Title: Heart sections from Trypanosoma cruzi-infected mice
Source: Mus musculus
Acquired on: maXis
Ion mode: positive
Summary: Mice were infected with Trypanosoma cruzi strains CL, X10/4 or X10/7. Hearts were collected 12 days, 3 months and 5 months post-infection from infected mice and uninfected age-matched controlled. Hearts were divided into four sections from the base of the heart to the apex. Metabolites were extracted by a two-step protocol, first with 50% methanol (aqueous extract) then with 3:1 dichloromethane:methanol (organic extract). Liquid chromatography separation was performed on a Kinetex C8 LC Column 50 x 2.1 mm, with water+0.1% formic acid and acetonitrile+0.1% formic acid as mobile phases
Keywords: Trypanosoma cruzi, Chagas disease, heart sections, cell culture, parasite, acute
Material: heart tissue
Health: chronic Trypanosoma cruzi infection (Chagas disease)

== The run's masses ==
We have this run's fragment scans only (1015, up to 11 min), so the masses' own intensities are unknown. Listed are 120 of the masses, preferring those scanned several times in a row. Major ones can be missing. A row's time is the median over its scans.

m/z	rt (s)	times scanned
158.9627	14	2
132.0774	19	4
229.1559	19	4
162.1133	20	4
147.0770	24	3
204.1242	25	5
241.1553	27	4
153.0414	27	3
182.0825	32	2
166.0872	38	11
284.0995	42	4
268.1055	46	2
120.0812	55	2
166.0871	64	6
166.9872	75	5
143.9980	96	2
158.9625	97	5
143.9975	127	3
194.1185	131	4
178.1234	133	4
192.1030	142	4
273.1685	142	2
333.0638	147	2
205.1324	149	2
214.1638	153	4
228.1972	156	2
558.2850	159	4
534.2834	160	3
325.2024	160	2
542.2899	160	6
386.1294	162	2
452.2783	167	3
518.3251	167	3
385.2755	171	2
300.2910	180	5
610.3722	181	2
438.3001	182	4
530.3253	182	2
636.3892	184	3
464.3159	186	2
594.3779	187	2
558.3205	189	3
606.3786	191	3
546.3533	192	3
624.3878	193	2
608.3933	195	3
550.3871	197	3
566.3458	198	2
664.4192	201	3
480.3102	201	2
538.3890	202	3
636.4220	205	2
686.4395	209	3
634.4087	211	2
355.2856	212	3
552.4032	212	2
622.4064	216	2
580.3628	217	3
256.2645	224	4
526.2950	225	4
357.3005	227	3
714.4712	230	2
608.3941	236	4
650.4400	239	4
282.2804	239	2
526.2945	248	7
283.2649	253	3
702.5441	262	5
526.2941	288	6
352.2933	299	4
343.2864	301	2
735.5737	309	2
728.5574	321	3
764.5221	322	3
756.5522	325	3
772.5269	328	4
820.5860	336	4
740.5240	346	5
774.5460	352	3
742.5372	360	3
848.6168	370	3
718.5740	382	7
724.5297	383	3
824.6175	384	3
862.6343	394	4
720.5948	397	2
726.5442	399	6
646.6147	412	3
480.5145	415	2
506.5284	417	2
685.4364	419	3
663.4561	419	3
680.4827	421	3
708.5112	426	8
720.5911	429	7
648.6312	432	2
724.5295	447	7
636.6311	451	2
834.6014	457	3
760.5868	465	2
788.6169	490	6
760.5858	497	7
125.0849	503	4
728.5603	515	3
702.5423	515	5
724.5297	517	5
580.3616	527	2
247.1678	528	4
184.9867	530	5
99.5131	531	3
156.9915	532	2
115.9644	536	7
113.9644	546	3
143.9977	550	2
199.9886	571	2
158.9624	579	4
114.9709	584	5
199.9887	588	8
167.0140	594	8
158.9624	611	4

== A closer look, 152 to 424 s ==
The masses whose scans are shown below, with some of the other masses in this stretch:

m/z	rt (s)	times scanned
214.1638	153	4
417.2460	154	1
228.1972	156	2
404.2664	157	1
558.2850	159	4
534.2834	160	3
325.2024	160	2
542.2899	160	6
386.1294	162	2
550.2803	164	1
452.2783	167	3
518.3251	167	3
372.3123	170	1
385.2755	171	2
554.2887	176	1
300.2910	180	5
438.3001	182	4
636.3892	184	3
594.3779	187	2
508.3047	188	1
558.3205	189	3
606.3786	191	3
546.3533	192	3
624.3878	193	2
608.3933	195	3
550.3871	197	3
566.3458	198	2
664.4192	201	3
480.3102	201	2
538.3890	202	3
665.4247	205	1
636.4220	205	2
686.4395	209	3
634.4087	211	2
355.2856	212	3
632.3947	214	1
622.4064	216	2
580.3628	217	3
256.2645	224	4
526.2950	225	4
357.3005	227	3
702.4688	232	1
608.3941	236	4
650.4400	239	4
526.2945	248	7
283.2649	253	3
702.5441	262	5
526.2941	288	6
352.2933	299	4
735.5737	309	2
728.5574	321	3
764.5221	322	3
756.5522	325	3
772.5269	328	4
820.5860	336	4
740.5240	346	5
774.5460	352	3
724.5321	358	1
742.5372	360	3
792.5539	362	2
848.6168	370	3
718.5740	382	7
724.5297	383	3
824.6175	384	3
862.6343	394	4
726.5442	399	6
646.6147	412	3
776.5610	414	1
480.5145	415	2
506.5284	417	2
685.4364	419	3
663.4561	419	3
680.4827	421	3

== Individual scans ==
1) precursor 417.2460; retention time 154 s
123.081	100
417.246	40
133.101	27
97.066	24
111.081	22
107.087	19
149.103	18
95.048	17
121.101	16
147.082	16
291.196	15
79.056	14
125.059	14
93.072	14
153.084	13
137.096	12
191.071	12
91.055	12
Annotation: Ion formula probably C21H37O8+. This scan alone may not settle the call.
Assigned peaks:
79.056 C6H7+
91.055 C7H7+
95.048 C6H7O+
97.066 C6H9O+
107.087 C8H11+
111.081 C7H11O+
121.101 C9H13+
123.081 C8H11O+
125.059 C7H9O2+
133.101 C10H13+
137.096 C9H13O+
147.082 C10H11O+
191.071 C11H11O3+
291.196 C18H27O3+
417.246 C21H37O8+ (precursor)

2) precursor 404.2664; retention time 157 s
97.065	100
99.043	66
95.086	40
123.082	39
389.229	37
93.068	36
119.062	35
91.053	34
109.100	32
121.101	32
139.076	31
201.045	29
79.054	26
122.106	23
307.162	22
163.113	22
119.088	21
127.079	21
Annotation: Low-mass fragments fit 123.082 C8H11O+, 95.086 C7H11+.

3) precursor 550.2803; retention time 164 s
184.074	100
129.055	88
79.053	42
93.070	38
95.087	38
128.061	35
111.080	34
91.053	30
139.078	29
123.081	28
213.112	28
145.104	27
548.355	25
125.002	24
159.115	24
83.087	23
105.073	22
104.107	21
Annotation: Low-mass fragments fit 104.107 C5H14NO+, 93.070 C7H9+, 83.087 C6H11+.

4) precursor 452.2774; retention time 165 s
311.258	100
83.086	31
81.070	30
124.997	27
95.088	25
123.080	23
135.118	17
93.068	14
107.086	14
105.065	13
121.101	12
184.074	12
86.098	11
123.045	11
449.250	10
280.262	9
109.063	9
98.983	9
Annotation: Composition C21H43NO7P+; not identified further.
Assigned peaks:
81.070 C6H9+
83.086 C6H11+
107.086 C8H11+
121.101 C9H13+
123.045 C7H7O2+
123.080 C8H11O+
135.118 C10H15+
280.262 C18H34NO+
311.258 C19H35O3+

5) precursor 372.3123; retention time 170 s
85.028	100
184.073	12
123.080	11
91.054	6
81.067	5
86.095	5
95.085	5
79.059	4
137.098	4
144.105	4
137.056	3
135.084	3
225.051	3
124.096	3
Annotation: Composition C21H42NO4+; not identified further.
Assigned peaks:
85.028 C4H5O2+
91.054 C7H7+
95.085 C7H11+
123.080 C8H11O+

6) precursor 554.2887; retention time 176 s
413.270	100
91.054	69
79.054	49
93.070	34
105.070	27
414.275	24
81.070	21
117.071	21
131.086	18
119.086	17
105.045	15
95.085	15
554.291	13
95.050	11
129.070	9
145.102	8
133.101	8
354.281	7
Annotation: C28H45NO8P+ fits the precursor's mass; [M+H]+ of C28H44NO8P. Structure not assigned.
Assigned peaks:
79.054 C6H7+
81.070 C6H9+
91.054 C7H7+
93.070 C7H9+
95.050 C6H7O+
95.085 C7H11+
105.070 C8H9+
117.071 C9H9+
119.086 C9H11+
129.070 C10H9+
131.086 C10H11+
133.101 C10H13+
145.102 C11H13+
354.281 C24H36NO+
413.270 C26H37O4+
554.291 C28H45NO8P+ (precursor)

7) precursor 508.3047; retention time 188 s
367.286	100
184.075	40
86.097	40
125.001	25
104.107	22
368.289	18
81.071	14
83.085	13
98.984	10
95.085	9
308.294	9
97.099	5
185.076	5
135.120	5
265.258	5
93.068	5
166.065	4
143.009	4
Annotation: Composition C24H47NO8P+; not identified further. Likely class: Glycerophospholipids.
Assigned peaks:
81.071 C6H9+
83.085 C6H11+
86.097 C5H12N+
95.085 C7H11+
98.984 H4O4P+
104.107 C5H14NO+
166.065 C12H8N+
308.294 C20H38NO+
367.286 C22H39O4+

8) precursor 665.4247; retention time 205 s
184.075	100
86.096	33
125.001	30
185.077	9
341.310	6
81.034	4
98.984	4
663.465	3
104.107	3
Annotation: Ion formula probably C33H63NO10P+.

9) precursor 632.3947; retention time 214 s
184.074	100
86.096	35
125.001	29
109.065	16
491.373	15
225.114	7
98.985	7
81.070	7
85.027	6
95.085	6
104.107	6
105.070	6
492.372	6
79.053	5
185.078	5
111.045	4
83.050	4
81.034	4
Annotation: Composition C32H59NO9P+; not identified further.
Assigned peaks:
79.053 C6H7+
81.070 C6H9+
83.050 C5H7O+
85.027 C4H5O2+
86.096 C5H12N+
95.085 C7H11+
98.985 H4O4P+
104.107 C5H14NO+
105.070 C8H9+
109.065 C7H9O+
111.045 C6H7O2+
225.114 C12H17O4+
491.373 C30H51O5+

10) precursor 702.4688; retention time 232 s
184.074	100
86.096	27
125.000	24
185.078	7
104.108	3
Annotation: Ion formula probably C37H69NO9P+.
Assigned peaks:
86.096 C5H12N+

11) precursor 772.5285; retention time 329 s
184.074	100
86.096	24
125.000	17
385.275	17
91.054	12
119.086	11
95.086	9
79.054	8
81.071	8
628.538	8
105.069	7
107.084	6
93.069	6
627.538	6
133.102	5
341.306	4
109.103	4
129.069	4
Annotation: Ion formula probably C45H75NO7P+. Another ion of the same compound would help confirm this.
Assigned peaks:
79.054 C6H7+
81.071 C6H9+
86.096 C5H12N+
91.054 C7H7+
93.069 C7H9+
95.086 C7H11+
105.069 C8H9+
119.086 C9H11+
129.069 C10H9+
133.102 C10H13+
341.306 C21H41O3+
627.538 C41H71O4+

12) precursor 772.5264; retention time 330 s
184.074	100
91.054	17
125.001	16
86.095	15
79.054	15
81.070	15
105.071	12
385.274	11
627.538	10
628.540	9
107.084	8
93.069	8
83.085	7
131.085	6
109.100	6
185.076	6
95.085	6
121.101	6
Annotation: Ion formula probably C45H75NO7P+. Another ion of the same compound would help confirm this.
Assigned peaks:
79.054 C6H7+
81.070 C6H9+
83.085 C6H11+
91.054 C7H7+
93.069 C7H9+
95.085 C7H11+
105.071 C8H9+
109.100 C8H13+
121.101 C9H13+
131.085 C10H11+
627.538 C41H71O4+

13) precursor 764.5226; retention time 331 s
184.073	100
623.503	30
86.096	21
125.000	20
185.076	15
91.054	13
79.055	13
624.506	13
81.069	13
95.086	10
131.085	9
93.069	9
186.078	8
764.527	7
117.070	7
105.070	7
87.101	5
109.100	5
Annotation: Ion formula probably C43H75NO8P+.
Assigned peaks:
79.055 C6H7+
81.069 C6H9+
86.096 C5H12N+
91.054 C7H7+
93.069 C7H9+
95.086 C7H11+
105.070 C8H9+
109.100 C8H13+
117.070 C9H9+
131.085 C10H11+
623.503 C41H67O4+
764.527 C43H75NO8P+ (precursor)

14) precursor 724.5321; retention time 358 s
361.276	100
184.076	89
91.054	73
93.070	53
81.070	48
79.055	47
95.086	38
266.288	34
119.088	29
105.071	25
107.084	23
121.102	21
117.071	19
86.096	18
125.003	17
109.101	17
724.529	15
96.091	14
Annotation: Likely formula C41H74NO7P ([M+H]+, ion C41H75NO7P+).
Assigned peaks:
79.055 C6H7+
81.070 C6H9+
86.096 C5H12N+
91.054 C7H7+
93.070 C7H9+
95.086 C7H11+
105.071 C8H9+
109.101 C8H13+
117.071 C9H9+
121.102 C9H13+
724.529 C41H75NO7P+ (precursor)

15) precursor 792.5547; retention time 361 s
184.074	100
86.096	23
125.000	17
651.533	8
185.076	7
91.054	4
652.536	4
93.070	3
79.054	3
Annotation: Composition C45H79NO8P+; not identified further. This scan alone may not settle the call.
Assigned peaks:
86.096 C5H12N+
91.054 C7H7+

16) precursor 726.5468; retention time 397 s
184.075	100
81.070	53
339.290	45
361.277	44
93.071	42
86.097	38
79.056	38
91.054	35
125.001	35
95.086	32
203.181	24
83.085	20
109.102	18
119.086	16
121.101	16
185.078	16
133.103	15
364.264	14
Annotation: Ion formula probably C41H77NO7P+. This scan alone may not settle the call.
Assigned peaks:
79.056 C6H7+
81.070 C6H9+
83.085 C6H11+
86.097 C5H12N+
91.054 C7H7+
93.071 C7H9+
95.086 C7H11+
109.102 C8H13+
119.086 C9H11+
121.101 C9H13+
203.181 C15H23+
339.290 C21H39O3+

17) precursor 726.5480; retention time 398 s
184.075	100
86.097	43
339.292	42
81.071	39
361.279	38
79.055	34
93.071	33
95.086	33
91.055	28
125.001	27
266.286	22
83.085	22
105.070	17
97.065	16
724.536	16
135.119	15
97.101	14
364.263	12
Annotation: A weak lead: PE O-36:4, C41H76NO7P, [M+H]+. This scan alone may not settle the call.
Assigned peaks:
79.055 C6H7+
81.071 C6H9+
83.085 C6H11+
86.097 C5H12N+
91.055 C7H7+
93.071 C7H9+
95.086 C7H11+
97.065 C6H9O+
97.101 C7H13+
105.070 C8H9+
266.286 C18H36N+
339.292 C21H39O3+

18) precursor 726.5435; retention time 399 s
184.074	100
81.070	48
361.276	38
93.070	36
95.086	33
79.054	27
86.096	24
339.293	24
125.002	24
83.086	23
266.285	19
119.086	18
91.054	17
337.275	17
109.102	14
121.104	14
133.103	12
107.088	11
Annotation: Ion formula probably C41H77NO7P+. This scan alone may not settle the call.
Assigned peaks:
79.054 C6H7+
81.070 C6H9+
83.086 C6H11+
86.096 C5H12N+
91.054 C7H7+
93.070 C7H9+
95.086 C7H11+
109.102 C8H13+
119.086 C9H11+
266.285 C18H36N+
337.275 C21H37O3+
361.276 C23H37O3+

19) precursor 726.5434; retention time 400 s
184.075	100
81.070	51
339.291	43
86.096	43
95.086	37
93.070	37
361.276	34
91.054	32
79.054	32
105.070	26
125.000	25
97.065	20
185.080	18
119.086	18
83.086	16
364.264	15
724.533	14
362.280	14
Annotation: Ion formula probably C41H77NO7P+. This scan alone may not settle the call.
Assigned peaks:
79.054 C6H7+
81.070 C6H9+
83.086 C6H11+
86.096 C5H12N+
91.054 C7H7+
93.070 C7H9+
95.086 C7H11+
97.065 C6H9O+
105.070 C8H9+
119.086 C9H11+
339.291 C21H39O3+
361.276 C23H37O3+

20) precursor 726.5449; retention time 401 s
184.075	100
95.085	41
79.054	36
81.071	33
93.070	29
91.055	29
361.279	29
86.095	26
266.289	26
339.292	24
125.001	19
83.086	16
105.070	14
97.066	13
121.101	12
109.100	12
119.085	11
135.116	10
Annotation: Ion formula probably C41H77NO7P+. This scan alone may not settle the call.
Assigned peaks:
79.054 C6H7+
81.071 C6H9+
83.086 C6H11+
91.055 C7H7+
93.070 C7H9+
95.085 C7H11+
97.066 C6H9O+
105.070 C8H9+
109.100 C8H13+
119.085 C9H11+
121.101 C9H13+
135.116 C10H15+

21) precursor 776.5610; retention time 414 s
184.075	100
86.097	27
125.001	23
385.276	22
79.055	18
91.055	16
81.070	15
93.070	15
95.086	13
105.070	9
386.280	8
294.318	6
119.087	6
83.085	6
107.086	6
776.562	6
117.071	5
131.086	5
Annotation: Ion formula probably C45H79NO7P+.
Assigned peaks:
79.055 C6H7+
81.070 C6H9+
83.085 C6H11+
86.097 C5H12N+
91.055 C7H7+
93.070 C7H9+
95.086 C7H11+
105.070 C8H9+
107.086 C8H11+
117.071 C9H9+
119.087 C9H11+
131.086 C10H11+
294.318 C20H40N+
385.276 C25H37O3+
776.562 C45H79NO7P+ (precursor)

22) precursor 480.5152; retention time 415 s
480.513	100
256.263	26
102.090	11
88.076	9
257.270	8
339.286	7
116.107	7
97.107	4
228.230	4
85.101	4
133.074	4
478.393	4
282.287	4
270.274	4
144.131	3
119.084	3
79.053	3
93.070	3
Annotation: Likely formula C32H65NO ([M+H]+, ion C32H66NO+). Likely class: Fatty Acyls.
Chance of each structure for C32H65NO [M+H]+:
0.39 N-hexadecylhexadecanamide, CCCCCCCCCCCCCCCCNC(=O)CCCCCCCCCCCCCCC
0.07 N-octadecyltetradecanamide, CCCCCCCCCCCCCCCCCCNC(=O)CCCCCCCCCCCCC
0.54 none of these
Assigned peaks:
79.053 C6H7+
85.101 C6H13+
88.076 C4H10NO+
93.070 C7H9+
102.090 C5H12NO+
116.107 C6H14NO+
228.230 C14H30NO+
256.263 C16H34NO+
480.513 C32H66NO+ (precursor)

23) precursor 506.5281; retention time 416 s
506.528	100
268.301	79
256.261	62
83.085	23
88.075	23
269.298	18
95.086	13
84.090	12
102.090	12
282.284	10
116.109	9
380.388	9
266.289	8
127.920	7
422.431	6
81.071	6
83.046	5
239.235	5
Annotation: Ion formula probably C34H68NO+.
Chance of each structure for C34H67NO [M+H]+:
0.39 N-[(Z)-octadec-9-enyl]hexadecanamide, CCCCCCCCC=CCCCCCCCCNC(=O)CCCCCCCCCCCCCCC
0.61 none of these
Assigned peaks:
81.071 C6H9+
83.085 C6H11+
88.075 C4H10NO+
95.086 C7H11+
239.235 C16H31O+
268.301 C18H38N+
380.388 C25H50NO+
506.528 C34H68NO+ (precursor)

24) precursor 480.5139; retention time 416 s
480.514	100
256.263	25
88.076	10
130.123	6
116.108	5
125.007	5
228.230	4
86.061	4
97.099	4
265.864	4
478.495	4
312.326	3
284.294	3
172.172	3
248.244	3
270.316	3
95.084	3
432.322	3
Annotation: Likely formula C32H65NO ([M+H]+, ion C32H66NO+).
Assigned peaks:
86.061 C4H8NO+
88.076 C4H10NO+
95.084 C7H11+
116.108 C6H14NO+
130.123 C7H16NO+
256.263 C16H34NO+
270.316 C18H40N+
284.294 C18H38NO+
312.326 C20H42NO+
480.514 C32H66NO+ (precursor)

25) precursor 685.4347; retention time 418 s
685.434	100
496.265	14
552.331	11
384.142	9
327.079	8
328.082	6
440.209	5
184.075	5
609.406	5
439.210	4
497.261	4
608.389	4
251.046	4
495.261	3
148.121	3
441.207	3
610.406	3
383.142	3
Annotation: Mass differences fit C2H5NO2 to 610.406.

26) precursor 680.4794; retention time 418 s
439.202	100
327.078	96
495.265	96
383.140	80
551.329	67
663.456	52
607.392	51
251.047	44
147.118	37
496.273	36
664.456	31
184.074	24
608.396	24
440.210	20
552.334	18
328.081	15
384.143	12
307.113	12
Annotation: Ion formula probably C42H67NO4P+.
Assigned peaks:
147.118 C11H15+
251.047 C12H12O4P+
307.113 C23H15O+
383.140 C22H24O4P+
439.202 C26H32O4P+
495.265 C30H40O4P+
551.329 C34H48O4P+
607.392 C38H56O4P+
663.456 C42H64O4P+
664.456 C41H63NO4P+

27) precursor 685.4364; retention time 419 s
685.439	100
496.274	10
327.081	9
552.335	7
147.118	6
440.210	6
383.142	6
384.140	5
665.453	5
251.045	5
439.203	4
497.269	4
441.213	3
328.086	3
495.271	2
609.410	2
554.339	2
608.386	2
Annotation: [M+Na]+ of C42H63O4P, probably Tris(2,4-di-tert-butylphenyl)phosphate, CC(C)(C)c1ccc(OP(=O)(Oc2ccc(C(C)(C)C)cc2C(C)(C)C)Oc2ccc(C(C)(C)C)cc2C(C)(C)C)c(C(C)(C)C)c1. Another ion of the same compound would help confirm this.
Assigned peaks:
147.118 C11H15+
383.142 C22H24O4P+
441.213 C24H35NaO4P+
495.271 C30H40O4P+
685.439 C42H63NaO4P+ (precursor)

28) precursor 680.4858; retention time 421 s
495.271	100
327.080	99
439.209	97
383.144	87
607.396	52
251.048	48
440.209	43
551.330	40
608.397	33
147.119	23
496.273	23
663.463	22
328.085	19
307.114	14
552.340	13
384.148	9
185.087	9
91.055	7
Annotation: Appears at about the same time as scan 27, and together they fit one molecule, C42H63O4P, as [M+Na]+ there and [M+NH4]+ here. Tentatively Tris(2,4-di-tert-butylphenyl)phosphate, CC(C)(C)c1ccc(OP(=O)(Oc2ccc(C(C)(C)C)cc2C(C)(C)C)Oc2ccc(C(C)(C)C)cc2C(C)(C)C)c(C(C)(C)C)c1 (C42H63O4P, [M+NH4]+).
Chance of each structure for C42H63O4P [M+NH4]+:
0.69 Tris(2,4-di-tert-butylphenyl)phosphate, CC(C)(C)c1ccc(OP(=O)(Oc2ccc(C(C)(C)C)cc2C(C)(C)C)Oc2ccc(C(C)(C)C)cc2C(C)(C)C)c(C(C)(C)C)c1
0.31 none of these
Assigned peaks:
91.055 C7H7+
307.114 C23H15O+
383.144 C22H24O4P+
495.271 C30H40O4P+
551.330 C34H48O4P+
607.396 C38H56O4P+

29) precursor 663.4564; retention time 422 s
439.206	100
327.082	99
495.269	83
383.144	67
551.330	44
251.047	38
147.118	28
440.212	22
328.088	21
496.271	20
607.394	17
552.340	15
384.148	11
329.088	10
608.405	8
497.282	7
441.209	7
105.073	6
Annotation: Elutes with scan 27, and together they fit one molecule, C42H63O4P, as [M+Na]+ there and [M+H]+ here. C42H63O4P, [M+H]+: Tris(2,4-di-tert-butylphenyl)phosphate or an isomer (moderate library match). CC(C)(C)c1ccc(OP(=O)(Oc2ccc(C(C)(C)C)cc2C(C)(C)C)Oc2ccc(C(C)(C)C)cc2C(C)(C)C)c(C(C)(C)C)c1.
Assigned peaks:
383.144 C22H24O4P+
439.206 C26H32O4P+
495.269 C30H40O4P+
551.330 C34H48O4P+
607.394 C38H56O4P+

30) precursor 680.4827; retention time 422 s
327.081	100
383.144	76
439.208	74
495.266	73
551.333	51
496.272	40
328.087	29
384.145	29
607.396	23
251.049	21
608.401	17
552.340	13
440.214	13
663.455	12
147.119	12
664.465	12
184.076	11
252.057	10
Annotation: Comes out with scan 27, and together they fit one molecule, C42H63O4P, as [M+Na]+ there and [M+NH4]+ here. That would make the ion C42H67NO4P+.
Assigned peaks:
383.144 C22H24O4P+
495.266 C30H40O4P+
551.333 C34H48O4P+
607.396 C38H56O4P+
663.455 C42H64O4P+

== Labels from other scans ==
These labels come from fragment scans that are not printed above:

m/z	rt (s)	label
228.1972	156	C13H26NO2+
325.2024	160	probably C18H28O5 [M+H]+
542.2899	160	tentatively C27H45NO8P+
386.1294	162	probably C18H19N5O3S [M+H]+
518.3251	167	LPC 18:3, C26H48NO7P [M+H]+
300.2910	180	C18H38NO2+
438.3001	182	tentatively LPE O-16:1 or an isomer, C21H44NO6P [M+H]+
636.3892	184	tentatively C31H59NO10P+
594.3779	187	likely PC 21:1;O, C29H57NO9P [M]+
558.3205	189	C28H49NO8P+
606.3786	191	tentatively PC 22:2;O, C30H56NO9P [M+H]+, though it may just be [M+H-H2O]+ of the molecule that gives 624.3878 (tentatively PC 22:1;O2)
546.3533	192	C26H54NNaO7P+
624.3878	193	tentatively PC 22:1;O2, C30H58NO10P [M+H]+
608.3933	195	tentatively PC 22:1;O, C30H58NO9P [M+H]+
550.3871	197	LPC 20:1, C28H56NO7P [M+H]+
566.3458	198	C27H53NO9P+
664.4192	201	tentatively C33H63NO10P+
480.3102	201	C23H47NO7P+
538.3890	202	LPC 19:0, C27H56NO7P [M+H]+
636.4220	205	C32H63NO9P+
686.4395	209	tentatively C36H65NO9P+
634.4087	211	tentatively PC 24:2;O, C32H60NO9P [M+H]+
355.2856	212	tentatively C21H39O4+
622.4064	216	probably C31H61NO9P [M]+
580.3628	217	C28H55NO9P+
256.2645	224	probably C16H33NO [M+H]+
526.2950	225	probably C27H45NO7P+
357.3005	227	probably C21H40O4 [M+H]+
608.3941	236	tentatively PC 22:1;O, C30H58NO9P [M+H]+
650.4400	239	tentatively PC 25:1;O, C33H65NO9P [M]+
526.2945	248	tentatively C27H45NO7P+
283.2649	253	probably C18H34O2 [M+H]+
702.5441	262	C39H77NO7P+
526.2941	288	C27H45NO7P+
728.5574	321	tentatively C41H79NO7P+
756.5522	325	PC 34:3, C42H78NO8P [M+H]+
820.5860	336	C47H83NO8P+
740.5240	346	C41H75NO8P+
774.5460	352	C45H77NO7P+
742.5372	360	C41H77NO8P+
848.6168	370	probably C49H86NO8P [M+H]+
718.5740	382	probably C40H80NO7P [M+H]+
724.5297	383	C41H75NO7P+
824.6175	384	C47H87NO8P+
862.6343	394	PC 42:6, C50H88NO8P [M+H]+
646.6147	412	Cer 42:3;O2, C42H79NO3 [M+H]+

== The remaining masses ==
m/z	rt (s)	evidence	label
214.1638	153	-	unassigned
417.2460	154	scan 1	tentatively C21H37O8+
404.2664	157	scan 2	unassigned
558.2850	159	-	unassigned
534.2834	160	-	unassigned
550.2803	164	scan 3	unassigned
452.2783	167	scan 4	C21H43NO7P+
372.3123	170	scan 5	C21H42NO4+
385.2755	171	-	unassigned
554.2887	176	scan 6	probably C28H44NO8P [M+H]+
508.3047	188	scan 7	C24H47NO8P+
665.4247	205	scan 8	perhaps an isotope peak of C33H63NO10P+
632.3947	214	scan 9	C32H59NO9P+
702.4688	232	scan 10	tentatively C37H69NO9P+
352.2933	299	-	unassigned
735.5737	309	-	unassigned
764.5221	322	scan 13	tentatively C43H75NO8P+
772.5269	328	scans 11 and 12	tentatively C45H75NO7P+
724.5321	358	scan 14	probably C41H74NO7P [M+H]+
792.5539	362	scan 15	probably C45H79NO8P+
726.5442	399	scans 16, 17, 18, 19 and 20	tentatively PE O-36:4, C41H76NO7P [M+H]+
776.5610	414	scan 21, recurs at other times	tentatively C45H79NO7P+ (perhaps background, or a peak's tail)
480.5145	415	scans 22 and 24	probably C32H65NO [M+H]+
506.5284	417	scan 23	tentatively C34H68NO+
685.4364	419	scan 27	likely Tris(2,4-di-tert-butylphenyl)phosphate, C42H63O4P [M+Na]+, usually a lab contaminant
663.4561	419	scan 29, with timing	probably [M+H]+ of the molecule that gives 685.4364 (likely Tris(2,4-di-tert-butylphenyl)phosphate), usually a lab contaminant
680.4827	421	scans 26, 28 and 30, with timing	probably [M+NH4]+ of the molecule that gives 685.4364 (likely Tris(2,4-di-tert-butylphenyl)phosphate), usually a lab contaminant

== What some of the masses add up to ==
- At 419 s, 3 masses probably come from one molecule, likely Tris(2,4-di-tert-butylphenyl)phosphate (C42H63O4P), usually a lab contaminant: 685.4364 [M+Na]+, 663.4561 [M+H]+ and 680.4827 [M+NH4]+.